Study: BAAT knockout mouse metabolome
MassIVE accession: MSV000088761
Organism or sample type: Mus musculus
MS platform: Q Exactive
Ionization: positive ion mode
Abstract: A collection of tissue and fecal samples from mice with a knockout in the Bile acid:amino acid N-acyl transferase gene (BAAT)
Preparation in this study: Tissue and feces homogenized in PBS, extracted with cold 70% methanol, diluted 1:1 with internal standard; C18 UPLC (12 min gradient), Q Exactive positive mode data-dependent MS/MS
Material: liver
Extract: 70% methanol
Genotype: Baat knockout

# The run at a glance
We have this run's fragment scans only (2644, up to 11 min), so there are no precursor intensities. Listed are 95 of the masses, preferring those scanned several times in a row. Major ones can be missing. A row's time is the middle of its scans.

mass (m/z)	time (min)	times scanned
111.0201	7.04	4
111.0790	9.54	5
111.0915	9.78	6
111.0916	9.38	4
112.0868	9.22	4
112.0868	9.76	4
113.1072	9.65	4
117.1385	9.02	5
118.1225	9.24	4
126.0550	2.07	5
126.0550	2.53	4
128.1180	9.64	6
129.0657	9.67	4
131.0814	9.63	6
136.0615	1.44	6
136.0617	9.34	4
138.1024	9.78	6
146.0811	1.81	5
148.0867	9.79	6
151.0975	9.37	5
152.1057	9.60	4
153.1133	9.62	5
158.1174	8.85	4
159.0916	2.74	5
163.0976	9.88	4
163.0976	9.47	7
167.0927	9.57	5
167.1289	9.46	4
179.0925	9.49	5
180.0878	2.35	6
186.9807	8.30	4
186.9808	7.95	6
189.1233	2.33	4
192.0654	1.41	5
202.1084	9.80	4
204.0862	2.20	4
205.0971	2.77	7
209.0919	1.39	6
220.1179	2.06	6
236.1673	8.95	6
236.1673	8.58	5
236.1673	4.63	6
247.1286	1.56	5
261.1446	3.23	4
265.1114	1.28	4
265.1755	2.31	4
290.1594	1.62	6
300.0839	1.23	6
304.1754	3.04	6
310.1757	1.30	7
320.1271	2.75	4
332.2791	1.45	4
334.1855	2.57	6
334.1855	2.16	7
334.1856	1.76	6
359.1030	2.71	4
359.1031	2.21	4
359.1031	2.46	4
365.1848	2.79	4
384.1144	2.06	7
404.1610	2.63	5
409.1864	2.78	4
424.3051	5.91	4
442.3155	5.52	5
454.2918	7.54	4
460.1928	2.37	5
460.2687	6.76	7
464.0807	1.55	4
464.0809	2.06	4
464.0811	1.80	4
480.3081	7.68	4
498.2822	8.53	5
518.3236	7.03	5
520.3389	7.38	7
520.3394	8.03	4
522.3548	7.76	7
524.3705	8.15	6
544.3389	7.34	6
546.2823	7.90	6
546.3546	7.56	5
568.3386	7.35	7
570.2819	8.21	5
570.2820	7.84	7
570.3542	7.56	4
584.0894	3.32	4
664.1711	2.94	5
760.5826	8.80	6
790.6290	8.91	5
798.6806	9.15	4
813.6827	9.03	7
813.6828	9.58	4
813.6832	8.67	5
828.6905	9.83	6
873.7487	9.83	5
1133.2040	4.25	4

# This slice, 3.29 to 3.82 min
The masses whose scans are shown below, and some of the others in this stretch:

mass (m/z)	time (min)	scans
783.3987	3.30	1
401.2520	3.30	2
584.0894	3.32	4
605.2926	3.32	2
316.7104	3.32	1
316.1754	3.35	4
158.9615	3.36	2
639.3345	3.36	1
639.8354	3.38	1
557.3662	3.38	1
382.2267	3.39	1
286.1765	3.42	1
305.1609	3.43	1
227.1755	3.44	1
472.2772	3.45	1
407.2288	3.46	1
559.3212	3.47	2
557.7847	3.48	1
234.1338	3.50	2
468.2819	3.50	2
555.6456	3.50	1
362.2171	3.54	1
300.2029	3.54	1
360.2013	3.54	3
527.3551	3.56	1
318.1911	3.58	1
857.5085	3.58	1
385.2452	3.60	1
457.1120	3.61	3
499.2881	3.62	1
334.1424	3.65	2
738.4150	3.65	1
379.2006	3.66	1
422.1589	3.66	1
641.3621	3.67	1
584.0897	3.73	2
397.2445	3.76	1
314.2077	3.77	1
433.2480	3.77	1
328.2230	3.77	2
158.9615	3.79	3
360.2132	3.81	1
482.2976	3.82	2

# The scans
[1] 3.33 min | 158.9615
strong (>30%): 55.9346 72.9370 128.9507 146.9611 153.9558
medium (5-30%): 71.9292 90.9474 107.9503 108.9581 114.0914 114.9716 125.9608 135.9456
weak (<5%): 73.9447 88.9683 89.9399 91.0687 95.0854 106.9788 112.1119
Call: Reads as salt cluster ion. Confidence 0.80.

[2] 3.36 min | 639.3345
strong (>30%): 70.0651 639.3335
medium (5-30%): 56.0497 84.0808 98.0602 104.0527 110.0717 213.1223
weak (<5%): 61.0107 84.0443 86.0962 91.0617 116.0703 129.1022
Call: Low-mass fragments fit 98.0602 C5H8NO+, 84.0808 C5H10N+, 70.0651 C4H8N+, 56.0497 C3H6N+. Formula: undetermined. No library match.

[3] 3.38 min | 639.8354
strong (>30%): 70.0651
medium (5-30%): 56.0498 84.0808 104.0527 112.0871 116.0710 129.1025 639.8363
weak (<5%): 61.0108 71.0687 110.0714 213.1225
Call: Low-mass fragments fit 129.1025 C6H13N2O+, 116.0710 C5H10NO2+, 112.0871 C5H10N3+, 84.0808 C5H10N+, 70.0651 C4H8N+, 56.0498 C3H6N+. Formula: undetermined. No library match.

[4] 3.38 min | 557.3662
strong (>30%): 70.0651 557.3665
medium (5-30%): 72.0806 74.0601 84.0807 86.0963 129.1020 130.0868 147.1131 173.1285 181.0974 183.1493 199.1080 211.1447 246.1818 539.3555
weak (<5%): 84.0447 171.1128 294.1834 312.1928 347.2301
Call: Low-mass fragments fit 173.1285 C8H17N2O2+, 147.1131 C6H15N2O2+, 129.1020 C6H13N2O+, 86.0963 C5H12N+, 84.0807 C5H10N+, 74.0601 C3H8NO+, 72.0806 C4H10N+, 70.0651 C4H8N+. Formula: undetermined. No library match.

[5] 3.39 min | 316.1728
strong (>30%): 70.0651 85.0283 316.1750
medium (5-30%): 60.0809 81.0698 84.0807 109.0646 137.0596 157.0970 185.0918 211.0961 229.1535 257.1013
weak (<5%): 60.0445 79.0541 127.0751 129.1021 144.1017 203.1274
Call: Low-mass fragments fit 157.0970 C7H13N2O2+, 109.0646 C7H9O+, 85.0283 C4H5O2+, 84.0807 C5H10N+, 81.0698 C6H9+, 70.0651 C4H8N+, 60.0809 C3H10N+. Formula: undetermined. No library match.

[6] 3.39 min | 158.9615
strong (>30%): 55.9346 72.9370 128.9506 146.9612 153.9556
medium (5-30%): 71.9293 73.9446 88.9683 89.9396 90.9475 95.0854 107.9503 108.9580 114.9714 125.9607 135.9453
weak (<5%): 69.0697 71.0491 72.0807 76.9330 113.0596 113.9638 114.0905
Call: Reads as salt cluster ion. Confidence 0.80.

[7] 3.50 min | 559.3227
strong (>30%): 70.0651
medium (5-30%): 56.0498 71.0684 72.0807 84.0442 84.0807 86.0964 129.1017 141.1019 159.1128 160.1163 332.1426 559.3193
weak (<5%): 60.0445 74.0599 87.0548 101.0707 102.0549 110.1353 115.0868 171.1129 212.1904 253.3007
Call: Low-mass fragments fit 159.1128 C7H15N2O2+, 141.1019 C7H13N2O+, 129.1017 C6H13N2O+, 86.0964 C5H12N+, 84.0807 C5H10N+, 84.0442 C4H6NO+, 72.0807 C4H10N+, 70.0651 C4H8N+, 56.0498 C3H6N+. Candidate ion formulas, none certain: C27H47N2O10+ 0.13. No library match.

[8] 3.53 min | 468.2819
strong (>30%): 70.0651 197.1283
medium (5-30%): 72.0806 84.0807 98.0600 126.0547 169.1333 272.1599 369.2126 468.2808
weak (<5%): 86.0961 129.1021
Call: C22H38N5O6+; most likely C22H37N5O6 as [M+H]+. No structure assigned. Confidence 0.96. Class: Polypeptides.
Candidates for C22H37N5O6 [M+H]+, with the chance of each:
0.20 CC(C)C(N)C(=O)N1CCCC1C(=O)N1CCCC1C(=O)NC(C(=O)NCC(=O)O)C(C)C (in silico)
0.80 other
Peak assignments:
468.2808 precursor
369.2126 C17H29N4O5+ (loss of C5H9NO)
272.1599 C12H22N3O4+
197.1283 C10H17N2O2+
169.1333 C9H17N2O+
126.0547 C6H8NO2+
98.0600 C5H8NO+
84.0807 C5H10N+
72.0806 C4H10N+
70.0651 C4H8N+

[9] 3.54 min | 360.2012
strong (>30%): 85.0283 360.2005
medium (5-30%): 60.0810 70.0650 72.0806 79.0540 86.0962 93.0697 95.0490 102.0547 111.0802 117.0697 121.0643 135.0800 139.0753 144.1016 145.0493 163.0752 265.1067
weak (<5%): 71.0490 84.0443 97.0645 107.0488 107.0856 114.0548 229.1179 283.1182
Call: Ion formula C17H30NO7+; adduct and structure open. Confidence 0.96.
Peak assignments:
360.2005 precursor
265.1067 C14H17O5+
163.0752 C10H11O2+
145.0493 C6H9O4+
144.1016 C7H14NO2+
139.0753 C8H11O2+
135.0800 C9H11O+
121.0643 C8H9O+
117.0697 C9H9+
114.0548 C5H8NO2+
111.0802 C7H11O+
107.0856 C8H11+
107.0488 C7H7O+
102.0547 C4H8NO2+
97.0645 C6H9O+
95.0490 C6H7O+
93.0697 C7H9+
86.0962 C5H12N+
85.0283 C4H5O2+
84.0443 C4H6NO+
79.0540 C6H7+
72.0806 C4H10N+
70.0650 C4H8N+
60.0810 C3H10N+

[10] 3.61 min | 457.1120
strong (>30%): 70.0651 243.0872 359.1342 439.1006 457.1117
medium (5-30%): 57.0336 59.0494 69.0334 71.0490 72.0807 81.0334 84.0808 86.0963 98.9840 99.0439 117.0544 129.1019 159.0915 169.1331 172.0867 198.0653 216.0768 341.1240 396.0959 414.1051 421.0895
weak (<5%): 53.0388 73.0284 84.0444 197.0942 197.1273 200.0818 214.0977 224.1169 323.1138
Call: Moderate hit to flavin mononucleotide, Cc1cc2nc3c(=O)[nH]c(=O)nc-3n(CC(O)C(O)C(O)COP(=O)(O)O)c2cc1C; C17H21N4O9P as [M+H]+. The formula is firmer than the structure.
Peak assignments:
457.1117 precursor
439.1006 C17H20N4O8P+ (loss of H2O)
421.0895 C17H18N4O7P+ (loss of 2 H2O)
414.1051 C16H21N3O8P+ (loss of HNCO)
396.0959 C16H19N3O7P+ (loss of CH3NO2)
359.1342 C17H19N4O5+ (loss of H3PO4)
243.0872 C12H11N4O2+
216.0768 C11H10N3O2+
214.0977 C12H12N3O+
200.0818 C11H10N3O+
172.0867 C10H10N3+
117.0544 C5H9O3+
99.0439 C5H7O2+
98.9840 H4O4P+
84.0808 C5H10N+
81.0334 C5H5O+
72.0807 C4H10N+
71.0490 C4H7O+
70.0651 C4H8N+
69.0334 C4H5O+
59.0494 C3H7O+
57.0336 C3H5O+
53.0388 C4H5+

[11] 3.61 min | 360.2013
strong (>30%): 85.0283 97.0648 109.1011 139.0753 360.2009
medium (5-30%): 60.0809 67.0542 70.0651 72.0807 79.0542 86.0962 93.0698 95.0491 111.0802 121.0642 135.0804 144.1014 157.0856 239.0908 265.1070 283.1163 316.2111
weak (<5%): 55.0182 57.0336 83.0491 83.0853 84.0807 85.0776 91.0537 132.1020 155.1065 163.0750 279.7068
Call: A weak lead: CAR 10:2;O3, C17H29NO7, [M+H]+. Confidence 0.59.
Peak assignments:
360.2009 precursor
316.2111 C16H30NO5+ (loss of CO2)
283.1163 C14H19O6+
265.1070 C14H17O5+
163.0750 C10H11O2+
157.0856 C8H13O3+
155.1065 C9H15O2+
144.1014 C7H14NO2+
139.0753 C8H11O2+
135.0804 C9H11O+
132.1020 C6H14NO2+
121.0642 C8H9O+
111.0802 C7H11O+
109.1011 C8H13+
97.0648 C6H9O+
95.0491 C6H7O+
93.0698 C7H9+
91.0537 C7H7+
86.0962 C5H12N+
85.0283 C4H5O2+
84.0807 C5H10N+
83.0853 C6H11+
83.0491 C5H7O+
79.0542 C6H7+
72.0807 C4H10N+
70.0651 C4H8N+
67.0542 C5H7+
60.0809 C3H10N+
57.0336 C3H5O+
55.0182 C3H3O+

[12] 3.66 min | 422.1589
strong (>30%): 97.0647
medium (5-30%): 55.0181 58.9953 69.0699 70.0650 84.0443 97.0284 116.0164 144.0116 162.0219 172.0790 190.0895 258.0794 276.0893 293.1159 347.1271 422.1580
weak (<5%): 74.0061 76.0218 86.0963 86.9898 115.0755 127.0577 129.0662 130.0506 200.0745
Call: C16H28N3O8S+; most likely C16H27N3O8S as [M+H]+. No structure assigned. Confidence 0.92. Class: Carboxylic acids and derivatives.
Candidates for C16H27N3O8S [M+H]+, with the chance of each:
0.11 CCCC(CC(=O)O)SCC(NC(=O)CCC(N)C(=O)O)C(=O)NCC(=O)O (in silico)
0.03 CCC(O)C(CC=O)SCC(NC(=O)CCC(N)C(=O)O)C(=O)NCC(=O)O (in silico)
0.86 other
Peak assignments:
422.1580 precursor
347.1271 C14H23N2O6S+ (loss of C2H5NO2)
293.1159 C11H21N2O5S+
276.0893 C11H18NO5S+
258.0794 C11H16NO4S+
190.0895 C8H16NO2S+
172.0790 C8H14NOS+
162.0219 C5H8NO3S+
144.0116 C5H6NO2S+
129.0662 C5H9N2O2+
116.0164 C4H6NOS+
115.0755 C6H11O2+
97.0647 C6H9O+
97.0284 C5H5O2+
86.9898 C3H3OS+
84.0443 C4H6NO+
74.0061 C2H4NS+
70.0650 C4H8N+
69.0699 C5H9+
58.9953 C2H3S+
55.0181 C3H3O+

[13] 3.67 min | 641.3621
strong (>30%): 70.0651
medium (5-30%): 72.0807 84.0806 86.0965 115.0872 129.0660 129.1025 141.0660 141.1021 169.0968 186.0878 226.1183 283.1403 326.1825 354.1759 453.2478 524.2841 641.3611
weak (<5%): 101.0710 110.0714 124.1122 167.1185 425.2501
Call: Low-mass fragments fit 169.0968 C8H13N2O2+, 141.1021 C7H13N2O+, 141.0660 C6H9N2O2+, 129.1025 C6H13N2O+, 129.0660 C5H9N2O2+, 86.0965 C5H12N+, 84.0806 C5H10N+, 72.0807 C4H10N+, 70.0651 C4H8N+. Formula: undetermined. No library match.

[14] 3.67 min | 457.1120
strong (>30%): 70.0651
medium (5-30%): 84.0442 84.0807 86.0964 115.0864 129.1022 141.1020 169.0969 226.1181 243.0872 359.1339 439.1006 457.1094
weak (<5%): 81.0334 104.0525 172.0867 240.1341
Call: [M+H]+ of C17H21N4O9P; best candidate, uncertain: flavin mononucleotide, Cc1cc2nc3c(O)nc(=O)nc-3n(CC(O)C(O)C(O)COP(=O)(O)O)c2cc1C. Confidence 0.57. Class: Pteridines and derivatives.
Candidates for C17H21N4O9P [M+H]+, with the chance of each:
0.57 flavin mononucleotide, Cc1cc2nc3c(O)nc(=O)nc-3n(CC(O)C(O)C(O)COP(=O)(O)O)c2cc1C
0.10 Cc1cc2nc3c(=O)[nH]c(=O)nc-3n(CC(O)C(OP(=O)(O)O)C(O)CO)c2cc1C
0.07 Cc1cc2nc3c(=O)n(P(=O)(O)O)c(=O)nc-3n(CC(O)C(O)C(O)CO)c2cc1C
0.07 Cc1ccc2c(nc3c(=O)[nH]c(=O)nc-3n2CC(O)C(O)C(O)COP(=O)(O)O)c1C
0.06 Cc1cc2nc3c(=O)[nH]c(=O)nc-3n(CC(O)C(O)C(CO)OP(=O)(O)O)c2cc1C
0.13 other
Peak assignments:
457.1094 precursor
439.1006 C17H20N4O8P+ (loss of H2O)
359.1339 C17H19N4O5+ (loss of H3PO4)
243.0872 C12H11N4O2+
226.1181 C10H16N3O3+
172.0867 C10H10N3+
169.0969 C8H13N2O2+
141.1020 C7H13N2O+
129.1022 C6H13N2O+
115.0864 C5H11N2O+
86.0964 C5H12N+
84.0807 C5H10N+
84.0442 C4H6NO+
70.0651 C4H8N+

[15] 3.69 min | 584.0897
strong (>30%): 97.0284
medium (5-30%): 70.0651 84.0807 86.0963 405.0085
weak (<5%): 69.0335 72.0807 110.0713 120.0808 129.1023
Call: [M+NH4]+ of C15H24N2O17P2; a weak lead is Uridine diphosphate glucose, O=c1nc(O)ccn1C1OC(COP(=O)(O)OP(=O)(O)OC2OC(CO)C(O)C(O)C2O)C(O)C1O or something close to it. Confidence 0.59. Class: Pyrimidine nucleotides.
Peak assignments:
405.0085 C9H15N2O12P2+
120.0808 C8H10N+
97.0284 C5H5O2+
86.0963 C5H12N+
84.0807 C5H10N+
72.0807 C4H10N+
70.0651 C4H8N+

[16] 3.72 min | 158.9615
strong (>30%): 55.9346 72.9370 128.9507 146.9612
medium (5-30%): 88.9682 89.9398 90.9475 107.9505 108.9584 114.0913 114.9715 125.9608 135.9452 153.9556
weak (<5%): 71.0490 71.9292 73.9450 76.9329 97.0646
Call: Reads as salt cluster ion. Confidence 0.80.

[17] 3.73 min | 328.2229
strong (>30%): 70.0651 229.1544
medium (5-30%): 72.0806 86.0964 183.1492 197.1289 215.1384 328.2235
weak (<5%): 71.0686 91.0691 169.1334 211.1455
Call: [M+H]+ of C16H29N3O4; a weak lead is Diprotin B, CC(C)CC(NC(=O)C1CCCN1C(=O)C(N)C(C)C)C(=O)O or something close to it. Confidence 0.52. Class: Carboxylic acids and derivatives.
Candidates for C16H29N3O4 [M+H]+, with the chance of each:
0.30 Diprotin B, CC(C)CC(NC(=O)C1CCCN1C(=O)C(N)C(C)C)C(=O)O
0.11 CCC(C)C(NC(=O)C1CCCN1C(=O)C(N)C(C)C)C(=O)O
0.59 other
Peak assignments:
328.2235 precursor
229.1544 C11H21N2O3+ (loss of C5H9NO)
215.1384 C10H19N2O3+
197.1289 C10H17N2O2+
183.1492 C10H19N2O+
169.1334 C9H17N2O+
86.0964 C5H12N+
72.0806 C4H10N+
70.0651 C4H8N+

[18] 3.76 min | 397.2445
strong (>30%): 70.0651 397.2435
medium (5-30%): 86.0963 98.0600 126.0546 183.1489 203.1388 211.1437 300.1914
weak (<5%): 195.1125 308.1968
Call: C19H33N4O5+; most likely C19H32N4O5 as [M+H]+. No structure assigned. Confidence 0.93. Class: Polypeptides.
Candidates for C19H32N4O5 [M+H]+, with the chance of each:
0.17 CC(C)CC(NC(=O)C1CCCN1C(=O)C1CCCN1)C(=O)NC(C)C(=O)O (in silico)
0.04 CCC(C)C(NC(=O)C1CCCN1C(=O)C1CCCN1)C(=O)NC(C)C(=O)O (in silico)
0.79 other
Peak assignments:
397.2435 precursor
300.1914 C14H26N3O4+ (loss of C5H7NO)
211.1437 C11H19N2O2+
203.1388 C9H19N2O3+
195.1125 C10H15N2O2+
183.1489 C10H19N2O+
126.0546 C6H8NO2+
98.0600 C5H8NO+
86.0963 C5H12N+
70.0651 C4H8N+

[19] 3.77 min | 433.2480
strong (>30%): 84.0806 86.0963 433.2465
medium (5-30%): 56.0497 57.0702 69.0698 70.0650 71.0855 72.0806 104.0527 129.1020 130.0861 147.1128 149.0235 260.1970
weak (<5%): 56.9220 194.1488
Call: C19H37N4O5S+; most likely C19H36N4O5S as [M+H]+. No structure assigned. Confidence 0.93. Class: Polypeptides.
Peak assignments:
433.2465 precursor
260.1970 C12H26N3O3+
194.1488 C7H20N3O3+
149.0235 C8H5O3+
147.1128 C6H15N2O2+
130.0861 C6H12NO2+
129.1020 C6H13N2O+
104.0527 C4H10NS+
86.0963 C5H12N+
84.0806 C5H10N+
72.0806 C4H10N+
71.0855 C5H11+
70.0650 C4H8N+
69.0698 C5H9+
57.0702 C4H9+
56.0497 C3H6N+

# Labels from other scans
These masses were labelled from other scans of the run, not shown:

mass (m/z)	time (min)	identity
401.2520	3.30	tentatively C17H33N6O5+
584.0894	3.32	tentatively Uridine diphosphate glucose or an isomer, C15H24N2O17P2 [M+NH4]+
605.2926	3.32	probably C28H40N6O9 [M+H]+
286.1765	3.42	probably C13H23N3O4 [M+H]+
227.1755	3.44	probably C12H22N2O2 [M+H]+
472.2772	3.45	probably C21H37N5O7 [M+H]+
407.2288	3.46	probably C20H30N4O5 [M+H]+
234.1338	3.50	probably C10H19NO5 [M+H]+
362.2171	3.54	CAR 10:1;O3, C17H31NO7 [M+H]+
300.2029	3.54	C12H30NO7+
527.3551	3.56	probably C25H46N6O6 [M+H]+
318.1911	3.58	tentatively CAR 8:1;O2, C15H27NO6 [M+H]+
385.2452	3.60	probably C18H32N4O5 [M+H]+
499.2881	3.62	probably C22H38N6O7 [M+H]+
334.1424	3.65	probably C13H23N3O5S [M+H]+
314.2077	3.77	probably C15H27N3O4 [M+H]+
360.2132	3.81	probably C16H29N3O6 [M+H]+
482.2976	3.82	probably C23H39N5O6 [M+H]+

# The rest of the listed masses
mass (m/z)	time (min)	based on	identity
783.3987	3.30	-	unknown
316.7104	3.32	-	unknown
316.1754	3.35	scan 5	unknown
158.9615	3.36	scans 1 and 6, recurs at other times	probably a salt cluster ion (perhaps background, or a peak's tail)
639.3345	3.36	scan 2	unknown
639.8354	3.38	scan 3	unknown
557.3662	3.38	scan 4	unknown
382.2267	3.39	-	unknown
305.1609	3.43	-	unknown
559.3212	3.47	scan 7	unknown
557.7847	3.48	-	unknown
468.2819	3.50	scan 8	probably C22H37N5O6 [M+H]+
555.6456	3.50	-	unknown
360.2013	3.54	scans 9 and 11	tentatively CAR 10:2;O3, C17H29NO7 [M+H]+
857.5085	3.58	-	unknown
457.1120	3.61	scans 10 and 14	tentatively flavin mononucleotide or an isomer, C17H21N4O9P [M+H]+
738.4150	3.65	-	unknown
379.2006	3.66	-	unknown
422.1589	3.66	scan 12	probably C16H27N3O8S [M+H]+
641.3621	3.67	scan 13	unknown
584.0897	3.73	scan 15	tentatively Uridine diphosphate glucose or an isomer, C15H24N2O17P2 [M+NH4]+
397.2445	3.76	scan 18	probably C19H32N4O5 [M+H]+
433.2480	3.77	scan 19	probably C19H36N4O5S [M+H]+
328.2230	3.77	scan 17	tentatively Diprotin B or an isomer, C16H29N3O4 [M+H]+
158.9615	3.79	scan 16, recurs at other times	probably a salt cluster ion (perhaps background, or a peak's tail)